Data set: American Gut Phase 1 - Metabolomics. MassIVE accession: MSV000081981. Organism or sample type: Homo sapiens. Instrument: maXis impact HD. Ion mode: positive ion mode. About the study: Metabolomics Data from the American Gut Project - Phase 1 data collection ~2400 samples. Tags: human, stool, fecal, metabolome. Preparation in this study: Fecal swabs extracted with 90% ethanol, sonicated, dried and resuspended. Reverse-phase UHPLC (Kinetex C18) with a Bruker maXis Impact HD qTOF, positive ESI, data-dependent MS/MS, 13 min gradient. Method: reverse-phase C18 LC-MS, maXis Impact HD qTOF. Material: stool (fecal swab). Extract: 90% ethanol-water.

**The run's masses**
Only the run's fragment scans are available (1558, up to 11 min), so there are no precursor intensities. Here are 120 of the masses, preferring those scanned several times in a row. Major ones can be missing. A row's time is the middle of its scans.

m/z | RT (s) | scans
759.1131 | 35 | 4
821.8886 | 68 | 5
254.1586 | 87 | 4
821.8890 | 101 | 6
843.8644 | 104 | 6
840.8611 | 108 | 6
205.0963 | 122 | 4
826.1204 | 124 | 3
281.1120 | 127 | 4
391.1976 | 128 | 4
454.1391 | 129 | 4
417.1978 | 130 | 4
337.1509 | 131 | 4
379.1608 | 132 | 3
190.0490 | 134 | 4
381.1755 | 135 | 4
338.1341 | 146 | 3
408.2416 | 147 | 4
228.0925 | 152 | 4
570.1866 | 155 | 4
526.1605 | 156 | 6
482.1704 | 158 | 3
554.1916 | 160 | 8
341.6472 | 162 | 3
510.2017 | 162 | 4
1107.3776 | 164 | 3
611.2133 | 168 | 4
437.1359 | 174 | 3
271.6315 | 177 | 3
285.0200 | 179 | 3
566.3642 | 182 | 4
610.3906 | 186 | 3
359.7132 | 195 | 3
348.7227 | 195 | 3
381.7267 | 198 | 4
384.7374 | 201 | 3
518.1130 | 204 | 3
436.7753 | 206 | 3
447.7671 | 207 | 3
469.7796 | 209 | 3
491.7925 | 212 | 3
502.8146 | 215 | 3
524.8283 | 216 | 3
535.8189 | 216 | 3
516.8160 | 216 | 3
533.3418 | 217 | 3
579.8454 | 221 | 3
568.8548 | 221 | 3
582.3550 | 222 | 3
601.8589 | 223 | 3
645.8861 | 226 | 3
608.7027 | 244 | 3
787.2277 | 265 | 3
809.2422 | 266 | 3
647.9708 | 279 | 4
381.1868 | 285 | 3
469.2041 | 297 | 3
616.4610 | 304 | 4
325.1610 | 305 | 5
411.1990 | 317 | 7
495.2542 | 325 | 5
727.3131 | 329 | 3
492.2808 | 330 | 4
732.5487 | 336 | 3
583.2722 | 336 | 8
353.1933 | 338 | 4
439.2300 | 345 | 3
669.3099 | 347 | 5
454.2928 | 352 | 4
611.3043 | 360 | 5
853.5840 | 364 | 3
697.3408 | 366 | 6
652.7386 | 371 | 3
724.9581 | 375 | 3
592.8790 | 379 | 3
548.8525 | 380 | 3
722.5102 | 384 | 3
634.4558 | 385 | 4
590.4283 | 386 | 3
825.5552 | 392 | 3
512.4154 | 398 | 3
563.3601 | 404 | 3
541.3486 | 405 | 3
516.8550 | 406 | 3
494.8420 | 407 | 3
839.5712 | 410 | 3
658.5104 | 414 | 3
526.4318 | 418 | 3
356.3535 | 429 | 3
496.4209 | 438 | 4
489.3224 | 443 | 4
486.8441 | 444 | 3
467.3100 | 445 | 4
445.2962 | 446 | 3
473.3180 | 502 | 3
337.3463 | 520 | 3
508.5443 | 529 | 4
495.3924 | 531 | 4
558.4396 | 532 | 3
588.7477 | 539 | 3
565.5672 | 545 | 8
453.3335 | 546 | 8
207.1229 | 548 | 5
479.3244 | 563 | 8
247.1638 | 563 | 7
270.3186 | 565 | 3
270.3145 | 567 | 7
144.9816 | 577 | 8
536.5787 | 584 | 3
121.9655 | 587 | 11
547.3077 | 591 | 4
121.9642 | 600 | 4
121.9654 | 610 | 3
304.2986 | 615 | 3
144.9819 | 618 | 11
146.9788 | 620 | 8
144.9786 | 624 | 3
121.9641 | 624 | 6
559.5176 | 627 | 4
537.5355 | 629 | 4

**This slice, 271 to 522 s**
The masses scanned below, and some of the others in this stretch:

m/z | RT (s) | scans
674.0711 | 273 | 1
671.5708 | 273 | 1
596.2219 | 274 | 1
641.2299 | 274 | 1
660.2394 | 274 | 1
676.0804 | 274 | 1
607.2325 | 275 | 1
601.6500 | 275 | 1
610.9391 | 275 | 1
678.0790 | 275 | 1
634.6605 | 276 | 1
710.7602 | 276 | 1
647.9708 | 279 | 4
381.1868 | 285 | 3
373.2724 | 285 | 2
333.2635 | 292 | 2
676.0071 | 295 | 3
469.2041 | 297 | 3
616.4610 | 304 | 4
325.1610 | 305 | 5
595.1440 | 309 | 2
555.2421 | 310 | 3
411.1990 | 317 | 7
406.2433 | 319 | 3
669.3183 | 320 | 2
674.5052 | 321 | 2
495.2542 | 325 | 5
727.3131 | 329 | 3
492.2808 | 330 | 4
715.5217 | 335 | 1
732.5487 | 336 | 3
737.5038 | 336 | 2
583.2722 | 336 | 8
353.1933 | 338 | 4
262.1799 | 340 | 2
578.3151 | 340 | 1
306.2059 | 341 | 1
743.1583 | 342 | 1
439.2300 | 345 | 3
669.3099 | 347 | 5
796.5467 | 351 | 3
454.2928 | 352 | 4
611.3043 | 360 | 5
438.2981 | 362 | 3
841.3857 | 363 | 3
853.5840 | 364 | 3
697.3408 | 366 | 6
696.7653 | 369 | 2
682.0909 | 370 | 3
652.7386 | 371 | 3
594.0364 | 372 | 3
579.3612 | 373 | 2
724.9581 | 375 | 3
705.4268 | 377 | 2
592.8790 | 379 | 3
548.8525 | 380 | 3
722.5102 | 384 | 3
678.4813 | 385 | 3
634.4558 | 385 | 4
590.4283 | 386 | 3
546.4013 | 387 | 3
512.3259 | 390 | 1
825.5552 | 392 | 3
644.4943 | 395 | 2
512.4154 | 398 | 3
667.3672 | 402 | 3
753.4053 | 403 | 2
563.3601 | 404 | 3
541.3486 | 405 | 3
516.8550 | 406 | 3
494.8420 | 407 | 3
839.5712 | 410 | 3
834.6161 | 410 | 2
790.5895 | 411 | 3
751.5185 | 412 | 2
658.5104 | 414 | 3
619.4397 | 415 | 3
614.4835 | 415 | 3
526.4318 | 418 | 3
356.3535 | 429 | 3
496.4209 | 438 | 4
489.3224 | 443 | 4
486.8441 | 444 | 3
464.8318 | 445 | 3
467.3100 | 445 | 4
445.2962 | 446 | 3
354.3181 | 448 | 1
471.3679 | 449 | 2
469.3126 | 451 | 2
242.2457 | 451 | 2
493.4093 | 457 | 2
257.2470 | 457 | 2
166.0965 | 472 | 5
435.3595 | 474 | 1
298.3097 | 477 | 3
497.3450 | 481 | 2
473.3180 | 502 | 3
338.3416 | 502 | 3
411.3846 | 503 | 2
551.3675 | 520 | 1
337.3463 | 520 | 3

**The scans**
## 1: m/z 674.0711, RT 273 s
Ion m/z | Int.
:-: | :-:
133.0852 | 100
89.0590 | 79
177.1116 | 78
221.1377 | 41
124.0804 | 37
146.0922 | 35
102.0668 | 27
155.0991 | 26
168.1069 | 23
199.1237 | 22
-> Small ions: 89.0590 C4H9O2+. Often a marker: 89.0590 (polyethylene glycol unit); isomers are possible.

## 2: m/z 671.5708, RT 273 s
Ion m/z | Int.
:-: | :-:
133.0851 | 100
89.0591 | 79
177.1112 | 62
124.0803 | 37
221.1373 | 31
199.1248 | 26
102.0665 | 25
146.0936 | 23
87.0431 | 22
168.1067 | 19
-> Small ions: 89.0591 C4H9O2+, 87.0431 C4H7O2+. Often a marker: 89.0591 (polyethylene glycol unit); isomers are possible.

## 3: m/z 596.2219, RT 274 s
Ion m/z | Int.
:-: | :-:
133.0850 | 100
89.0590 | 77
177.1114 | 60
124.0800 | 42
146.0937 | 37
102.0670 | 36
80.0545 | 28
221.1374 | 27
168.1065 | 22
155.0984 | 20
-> Small ions: 89.0590 C4H9O2+. Often a marker: 89.0590 (polyethylene glycol unit); isomers are possible.

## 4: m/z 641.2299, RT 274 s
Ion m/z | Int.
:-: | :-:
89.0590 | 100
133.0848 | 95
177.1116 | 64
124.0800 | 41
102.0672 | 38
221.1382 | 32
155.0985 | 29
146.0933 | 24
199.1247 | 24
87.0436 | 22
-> Small ions: 89.0590 C4H9O2+, 87.0436 C4H7O2+. Often a marker: 89.0590 (polyethylene glycol unit); isomers are possible.

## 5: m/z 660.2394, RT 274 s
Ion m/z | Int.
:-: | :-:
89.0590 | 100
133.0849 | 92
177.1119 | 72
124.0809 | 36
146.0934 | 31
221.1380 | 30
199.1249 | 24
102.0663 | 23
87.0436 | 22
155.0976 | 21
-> Small ions: 89.0590 C4H9O2+, 87.0436 C4H7O2+. Often a marker: 89.0590 (polyethylene glycol unit); isomers are possible.

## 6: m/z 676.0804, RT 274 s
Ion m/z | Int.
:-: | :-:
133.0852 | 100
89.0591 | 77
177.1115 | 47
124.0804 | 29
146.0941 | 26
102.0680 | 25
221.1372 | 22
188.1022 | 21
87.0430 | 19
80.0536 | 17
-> Small ions: 89.0591 C4H9O2+, 87.0430 C4H7O2+. Often a marker: 89.0591 (polyethylene glycol unit); isomers are possible.

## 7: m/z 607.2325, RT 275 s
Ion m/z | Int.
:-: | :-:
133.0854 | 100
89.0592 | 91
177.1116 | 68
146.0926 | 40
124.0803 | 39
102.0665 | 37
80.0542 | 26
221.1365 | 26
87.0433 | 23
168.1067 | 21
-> Small ions: 89.0592 C4H9O2+, 87.0433 C4H7O2+. Often a marker: 89.0592 (polyethylene glycol unit); isomers are possible.

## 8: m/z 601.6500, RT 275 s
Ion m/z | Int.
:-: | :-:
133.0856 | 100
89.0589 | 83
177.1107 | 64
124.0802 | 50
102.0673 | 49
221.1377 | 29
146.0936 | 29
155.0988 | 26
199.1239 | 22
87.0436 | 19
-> Small ions: 89.0589 C4H9O2+, 87.0436 C4H7O2+. Often a marker: 89.0589 (polyethylene glycol unit); isomers are possible.

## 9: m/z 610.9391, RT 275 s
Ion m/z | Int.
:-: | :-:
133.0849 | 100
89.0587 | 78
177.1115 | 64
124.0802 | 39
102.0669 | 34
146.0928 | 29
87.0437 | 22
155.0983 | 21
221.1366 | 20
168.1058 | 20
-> Small ions: 89.0587 C4H9O2+, 87.0437 C4H7O2+. Often a marker: 89.0587 (polyethylene glycol unit); isomers are possible.

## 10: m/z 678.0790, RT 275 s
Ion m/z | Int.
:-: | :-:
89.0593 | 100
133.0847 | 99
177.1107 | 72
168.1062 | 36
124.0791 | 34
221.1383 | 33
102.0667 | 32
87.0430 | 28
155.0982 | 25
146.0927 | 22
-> Small ions: 89.0593 C4H9O2+, 87.0430 C4H7O2+. Often a marker: 89.0593 (polyethylene glycol unit); isomers are possible.

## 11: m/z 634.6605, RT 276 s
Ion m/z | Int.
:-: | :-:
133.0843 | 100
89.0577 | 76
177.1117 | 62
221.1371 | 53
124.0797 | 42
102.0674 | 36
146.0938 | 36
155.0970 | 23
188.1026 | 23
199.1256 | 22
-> Unknown.

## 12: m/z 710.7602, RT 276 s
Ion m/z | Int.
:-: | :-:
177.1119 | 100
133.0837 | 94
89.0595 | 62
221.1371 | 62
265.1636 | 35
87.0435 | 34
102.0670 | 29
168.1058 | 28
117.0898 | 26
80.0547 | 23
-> Small ions: 89.0595 C4H9O2+, 87.0435 C4H7O2+. Often a marker: 89.0595 (polyethylene glycol unit); isomers are possible.

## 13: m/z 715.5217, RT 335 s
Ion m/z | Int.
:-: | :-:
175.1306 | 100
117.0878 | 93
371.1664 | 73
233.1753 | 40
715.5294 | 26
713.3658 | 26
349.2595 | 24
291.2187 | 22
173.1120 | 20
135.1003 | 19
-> Composition C36H75O13+; not identified further. This scan alone may not settle the call. Much of the strong signal is not assigned to this ion.

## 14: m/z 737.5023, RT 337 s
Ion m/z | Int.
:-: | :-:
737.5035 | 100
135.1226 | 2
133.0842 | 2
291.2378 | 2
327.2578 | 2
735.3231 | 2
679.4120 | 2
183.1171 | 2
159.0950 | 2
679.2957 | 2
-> Composition C36H74NaO13+; not identified further. This ion alone may not settle the call.

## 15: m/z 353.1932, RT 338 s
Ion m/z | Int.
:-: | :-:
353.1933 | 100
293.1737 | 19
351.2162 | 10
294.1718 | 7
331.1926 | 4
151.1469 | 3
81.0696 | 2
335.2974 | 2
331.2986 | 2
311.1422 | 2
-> Composition C17H30NaO6+; not identified further. This scan alone may not settle the call.

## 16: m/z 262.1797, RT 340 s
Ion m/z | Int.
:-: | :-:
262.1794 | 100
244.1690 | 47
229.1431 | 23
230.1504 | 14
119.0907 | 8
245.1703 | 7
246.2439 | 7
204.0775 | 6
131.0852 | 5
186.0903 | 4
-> Composition C16H24NO2+; not identified further. This scan alone may not settle the call.

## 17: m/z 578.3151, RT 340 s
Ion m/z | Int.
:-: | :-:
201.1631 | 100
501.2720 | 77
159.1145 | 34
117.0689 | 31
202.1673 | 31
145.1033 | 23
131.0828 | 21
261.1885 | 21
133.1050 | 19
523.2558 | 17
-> Tentative composition C27H48NO12+. This scan alone may not settle the call.

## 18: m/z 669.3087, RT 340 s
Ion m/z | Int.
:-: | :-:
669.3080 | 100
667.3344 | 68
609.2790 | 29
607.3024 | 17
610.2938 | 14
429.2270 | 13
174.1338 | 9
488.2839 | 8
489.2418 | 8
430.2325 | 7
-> Tentative composition C31H50NaO14+. This scan alone may not settle the call.

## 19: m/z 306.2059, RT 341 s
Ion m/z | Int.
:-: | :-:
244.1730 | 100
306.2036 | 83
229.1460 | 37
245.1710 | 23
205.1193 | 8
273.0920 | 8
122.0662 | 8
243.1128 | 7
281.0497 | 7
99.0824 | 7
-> Tentative composition C18H28NO3+. This scan alone may not settle the call.

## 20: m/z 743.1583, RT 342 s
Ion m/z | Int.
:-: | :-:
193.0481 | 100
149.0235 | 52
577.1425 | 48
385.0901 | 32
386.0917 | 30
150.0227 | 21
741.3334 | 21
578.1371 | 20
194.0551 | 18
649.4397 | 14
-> Tentative composition C38H31O16+. This scan alone may not settle the call. Estimated probability 0.83.
Possible structures for C38H30O16 [M+H]+ (probability):
O=C(O)c1ccc(C(=O)OCCOC(=O)c2ccc(C(=O)OCCOC(=O)c3ccc(C(=O)OCCOC(=O)c4ccc(C(=O)O)cc4)cc3)cc2)cc1 (25%)
none of these (75%)
Assigned peaks:
149.0235 = C8H5O3+
193.0481 = C10H9O4+
385.0901 = C20H17O8+
386.0917 = C27H14O3+•

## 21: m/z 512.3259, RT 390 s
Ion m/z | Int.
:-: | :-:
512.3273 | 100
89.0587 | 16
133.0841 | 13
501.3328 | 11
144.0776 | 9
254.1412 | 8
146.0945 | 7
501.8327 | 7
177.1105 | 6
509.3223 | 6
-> Small ions: 89.0587 C4H9O2+. Often a marker: 89.0587 (polyethylene glycol unit); isomers are possible.

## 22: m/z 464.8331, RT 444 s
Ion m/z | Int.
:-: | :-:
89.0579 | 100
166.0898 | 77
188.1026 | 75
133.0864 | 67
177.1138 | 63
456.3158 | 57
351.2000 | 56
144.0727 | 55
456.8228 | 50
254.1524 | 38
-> Small ions: 133.0864 C6H13O3+. Often a marker: 133.0864 (polyethylene glycol unit); isomers are possible.

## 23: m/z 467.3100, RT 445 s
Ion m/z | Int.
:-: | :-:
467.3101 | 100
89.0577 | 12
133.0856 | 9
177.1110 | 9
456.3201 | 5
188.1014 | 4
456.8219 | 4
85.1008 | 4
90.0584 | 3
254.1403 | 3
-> Small ions: 85.1008 C6H13+.

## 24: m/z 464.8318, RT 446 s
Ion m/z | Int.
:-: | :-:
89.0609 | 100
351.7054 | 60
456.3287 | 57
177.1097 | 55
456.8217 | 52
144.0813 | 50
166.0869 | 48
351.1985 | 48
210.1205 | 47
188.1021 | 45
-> Small ions: 166.0869 C9H12NO2+, 144.0813 C10H10N+.

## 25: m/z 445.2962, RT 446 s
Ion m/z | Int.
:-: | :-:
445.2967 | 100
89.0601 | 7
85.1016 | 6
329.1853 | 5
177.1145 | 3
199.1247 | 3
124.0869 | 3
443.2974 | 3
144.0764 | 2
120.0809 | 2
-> Small ions: 120.0809 C8H10N+, 89.0601 C4H9O2+, 85.1016 C6H13+. Often a marker: 120.0809 (phenylalanine immonium), 89.0601 (polyethylene glycol unit); isomers are possible.

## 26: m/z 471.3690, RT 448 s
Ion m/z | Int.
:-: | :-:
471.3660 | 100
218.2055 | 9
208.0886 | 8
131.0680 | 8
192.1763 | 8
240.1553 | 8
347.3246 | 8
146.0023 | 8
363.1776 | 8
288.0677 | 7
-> Tentative composition C27H51O6+. This scan alone may not settle the call.

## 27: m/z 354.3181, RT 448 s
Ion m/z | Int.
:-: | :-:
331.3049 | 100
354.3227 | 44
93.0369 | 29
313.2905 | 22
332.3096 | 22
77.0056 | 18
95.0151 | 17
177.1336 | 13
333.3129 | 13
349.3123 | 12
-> Not annotated.

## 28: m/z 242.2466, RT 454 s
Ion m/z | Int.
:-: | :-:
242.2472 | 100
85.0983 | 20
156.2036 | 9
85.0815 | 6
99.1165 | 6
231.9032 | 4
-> Composition C15H32NO+; not identified further. This scan alone may not settle the call.

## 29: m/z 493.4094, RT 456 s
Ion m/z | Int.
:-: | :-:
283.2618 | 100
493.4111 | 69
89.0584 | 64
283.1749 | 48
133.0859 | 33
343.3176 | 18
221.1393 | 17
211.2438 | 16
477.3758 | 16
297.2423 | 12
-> Composition C27H57O7+; not identified further. This scan alone may not settle the call.

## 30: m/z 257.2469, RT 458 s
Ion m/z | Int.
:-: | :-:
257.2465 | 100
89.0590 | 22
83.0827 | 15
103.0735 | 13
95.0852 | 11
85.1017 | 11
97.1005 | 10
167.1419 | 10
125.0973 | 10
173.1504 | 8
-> Tentatively Ethyl myristate, CCCCCCCCCCCCCC(=O)OCC or a related isomer (C16H32O2, [M+H]+).

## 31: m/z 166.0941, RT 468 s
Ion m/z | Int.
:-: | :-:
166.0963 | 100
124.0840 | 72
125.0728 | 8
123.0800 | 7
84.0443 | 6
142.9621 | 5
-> Precursor loses C2H2O to 124.0840. Small ions: 84.0443 C4H6NO+.

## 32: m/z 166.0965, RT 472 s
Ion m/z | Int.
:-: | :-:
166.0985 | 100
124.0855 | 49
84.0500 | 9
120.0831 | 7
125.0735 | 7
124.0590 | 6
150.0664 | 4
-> Tentative composition C8H12N3O+. This scan alone may not settle the call.

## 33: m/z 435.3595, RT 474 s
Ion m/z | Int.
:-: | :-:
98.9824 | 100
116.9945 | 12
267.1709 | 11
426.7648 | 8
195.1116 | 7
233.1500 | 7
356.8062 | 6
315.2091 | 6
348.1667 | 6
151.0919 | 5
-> Composition C24H52O4P+; not identified further. This scan alone may not settle the call. Much of the strong signal is not assigned to this ion.

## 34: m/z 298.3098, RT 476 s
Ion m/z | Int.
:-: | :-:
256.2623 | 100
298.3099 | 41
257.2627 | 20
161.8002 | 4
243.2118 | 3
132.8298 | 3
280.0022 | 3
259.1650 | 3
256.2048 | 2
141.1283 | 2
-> Likely formula C19H39NO ([M+H]+, ion C19H40NO+). This scan alone may not settle the call. Estimated probability 0.86.
Assigned peaks:
256.2623 = C16H34NO+ loss of C3H6
298.3099 = C19H40NO+ precursor

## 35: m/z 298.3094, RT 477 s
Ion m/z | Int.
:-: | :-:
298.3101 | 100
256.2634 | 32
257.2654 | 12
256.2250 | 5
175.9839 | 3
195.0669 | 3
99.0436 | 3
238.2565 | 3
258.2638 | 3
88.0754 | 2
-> Tentatively N-ethylheptadecanamide, CCCCCCCCCCCCCCCCC(=O)NCC or a related isomer (C19H39NO, [M+H]+). This scan alone may not settle the call. Estimated probability 0.50.
Assigned peaks:
88.0754 = C4H10NO+
256.2634 = C16H34NO+ loss of C3H6
298.3101 = C19H40NO+ precursor

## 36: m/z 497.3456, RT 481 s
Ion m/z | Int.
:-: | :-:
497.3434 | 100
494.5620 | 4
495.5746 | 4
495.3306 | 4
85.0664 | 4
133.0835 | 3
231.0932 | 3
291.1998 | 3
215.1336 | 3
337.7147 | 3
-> Tentative composition C28H49O7+. This scan alone may not settle the call.

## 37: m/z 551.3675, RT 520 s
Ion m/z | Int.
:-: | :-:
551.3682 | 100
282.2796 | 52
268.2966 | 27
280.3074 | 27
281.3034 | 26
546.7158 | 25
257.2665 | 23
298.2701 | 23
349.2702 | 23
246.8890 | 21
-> Tentative composition C33H52NaO5+. This ion alone may not settle the call.

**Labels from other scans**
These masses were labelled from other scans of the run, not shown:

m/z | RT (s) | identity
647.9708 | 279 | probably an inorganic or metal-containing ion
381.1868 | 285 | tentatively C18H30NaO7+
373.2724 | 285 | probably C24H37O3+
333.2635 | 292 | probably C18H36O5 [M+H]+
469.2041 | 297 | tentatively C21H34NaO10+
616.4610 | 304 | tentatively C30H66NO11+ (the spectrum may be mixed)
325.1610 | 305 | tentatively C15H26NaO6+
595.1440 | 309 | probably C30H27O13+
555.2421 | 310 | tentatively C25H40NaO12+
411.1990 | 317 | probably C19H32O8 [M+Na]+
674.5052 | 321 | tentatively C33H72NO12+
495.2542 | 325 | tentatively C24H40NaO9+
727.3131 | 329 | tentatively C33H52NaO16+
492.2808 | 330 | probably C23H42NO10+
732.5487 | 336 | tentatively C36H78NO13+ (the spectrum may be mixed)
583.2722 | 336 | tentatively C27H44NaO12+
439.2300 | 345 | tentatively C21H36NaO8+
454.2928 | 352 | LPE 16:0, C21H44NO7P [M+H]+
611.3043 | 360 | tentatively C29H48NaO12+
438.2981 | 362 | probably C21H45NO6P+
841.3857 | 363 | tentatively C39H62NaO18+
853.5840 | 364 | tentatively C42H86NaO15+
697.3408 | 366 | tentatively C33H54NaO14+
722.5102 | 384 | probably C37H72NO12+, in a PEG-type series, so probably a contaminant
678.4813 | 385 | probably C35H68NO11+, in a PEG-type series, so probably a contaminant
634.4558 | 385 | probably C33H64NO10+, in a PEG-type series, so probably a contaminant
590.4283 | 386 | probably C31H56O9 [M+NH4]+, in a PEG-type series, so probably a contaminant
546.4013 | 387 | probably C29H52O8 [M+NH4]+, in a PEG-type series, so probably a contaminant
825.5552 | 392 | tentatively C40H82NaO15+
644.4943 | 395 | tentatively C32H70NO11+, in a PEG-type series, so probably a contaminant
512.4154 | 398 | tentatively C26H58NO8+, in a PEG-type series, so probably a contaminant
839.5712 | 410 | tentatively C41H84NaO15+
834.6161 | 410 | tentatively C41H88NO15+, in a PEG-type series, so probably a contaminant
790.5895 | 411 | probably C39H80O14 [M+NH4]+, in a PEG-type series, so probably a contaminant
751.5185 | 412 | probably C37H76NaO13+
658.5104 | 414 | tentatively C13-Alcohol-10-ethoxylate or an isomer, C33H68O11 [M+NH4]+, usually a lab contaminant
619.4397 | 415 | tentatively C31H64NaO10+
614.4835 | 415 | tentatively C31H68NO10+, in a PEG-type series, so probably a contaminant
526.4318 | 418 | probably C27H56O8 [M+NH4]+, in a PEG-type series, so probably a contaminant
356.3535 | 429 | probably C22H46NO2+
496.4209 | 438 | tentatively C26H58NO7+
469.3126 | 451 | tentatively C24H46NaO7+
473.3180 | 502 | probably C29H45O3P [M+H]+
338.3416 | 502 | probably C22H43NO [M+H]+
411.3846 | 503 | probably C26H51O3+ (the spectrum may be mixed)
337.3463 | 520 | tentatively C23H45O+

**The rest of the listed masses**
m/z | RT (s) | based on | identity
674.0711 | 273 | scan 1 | unknown
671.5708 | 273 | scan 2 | unknown
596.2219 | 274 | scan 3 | unknown
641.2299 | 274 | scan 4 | unknown
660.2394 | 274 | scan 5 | unknown
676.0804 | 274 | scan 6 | unknown
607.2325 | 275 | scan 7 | unknown
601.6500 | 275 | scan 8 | unknown
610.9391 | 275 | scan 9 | unknown
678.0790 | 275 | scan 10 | unknown
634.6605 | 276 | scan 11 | unknown
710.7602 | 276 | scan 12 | unknown
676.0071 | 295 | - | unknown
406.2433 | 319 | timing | probably [M+NH4]+ of the molecule that gives 411.1990 (C19H32O8)
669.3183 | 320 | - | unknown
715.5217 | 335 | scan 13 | probably C36H75O13+ (the spectrum may be mixed)
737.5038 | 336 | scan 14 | probably C36H74NaO13+
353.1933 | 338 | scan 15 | probably C17H30NaO6+
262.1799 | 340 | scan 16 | probably C16H24NO2+
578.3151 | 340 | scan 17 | tentatively C27H48NO12+
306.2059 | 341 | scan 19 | tentatively C18H28NO3+
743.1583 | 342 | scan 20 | tentatively C38H31O16+
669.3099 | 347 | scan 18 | tentatively C31H50NaO14+
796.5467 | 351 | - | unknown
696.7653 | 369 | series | likely a PEG-type polymer or detergent, one of a series with steps of C2H4O
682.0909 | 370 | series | likely a PEG-type polymer or detergent, one of a series with steps of C2H4O
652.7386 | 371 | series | likely a PEG-type polymer or detergent, one of a series with steps of C2H4O
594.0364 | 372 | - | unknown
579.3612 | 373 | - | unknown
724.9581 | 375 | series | likely a PEG-type polymer or detergent, one of a series with steps of C2H4O
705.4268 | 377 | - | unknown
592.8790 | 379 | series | likely a PEG-type polymer or detergent, one of a series with steps of C2H4O
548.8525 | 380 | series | likely a PEG-type polymer or detergent, one of a series with steps of C2H4O
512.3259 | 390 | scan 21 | unknown
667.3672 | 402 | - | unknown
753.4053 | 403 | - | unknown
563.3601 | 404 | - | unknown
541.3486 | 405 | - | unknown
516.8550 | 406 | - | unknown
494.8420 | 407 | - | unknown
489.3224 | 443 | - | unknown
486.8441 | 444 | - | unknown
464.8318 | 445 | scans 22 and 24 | unknown
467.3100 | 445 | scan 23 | unknown
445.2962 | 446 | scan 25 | unknown
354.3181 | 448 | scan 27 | unknown
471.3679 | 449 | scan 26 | tentatively C27H51O6+
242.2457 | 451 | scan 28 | probably C15H32NO+
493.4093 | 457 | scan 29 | probably C27H57O7+
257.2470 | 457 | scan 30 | tentatively Ethyl myristate or an isomer, C16H32O2 [M+H]+
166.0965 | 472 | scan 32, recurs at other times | tentatively C8H12N3O+ (perhaps background, or a peak's tail)
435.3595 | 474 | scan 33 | probably C24H52O4P+ (the spectrum may be mixed)
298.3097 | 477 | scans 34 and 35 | tentatively N-ethylheptadecanamide or an isomer, C19H39NO [M+H]+, usually a lab contaminant
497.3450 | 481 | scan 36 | tentatively C28H49O7+
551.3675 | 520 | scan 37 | tentatively C33H52NaO5+

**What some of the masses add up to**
- At 317 s, 2 masses probably come from one molecule, C19H32O8: 411.1990 [M+Na]+ and 406.2433 [M+NH4]+.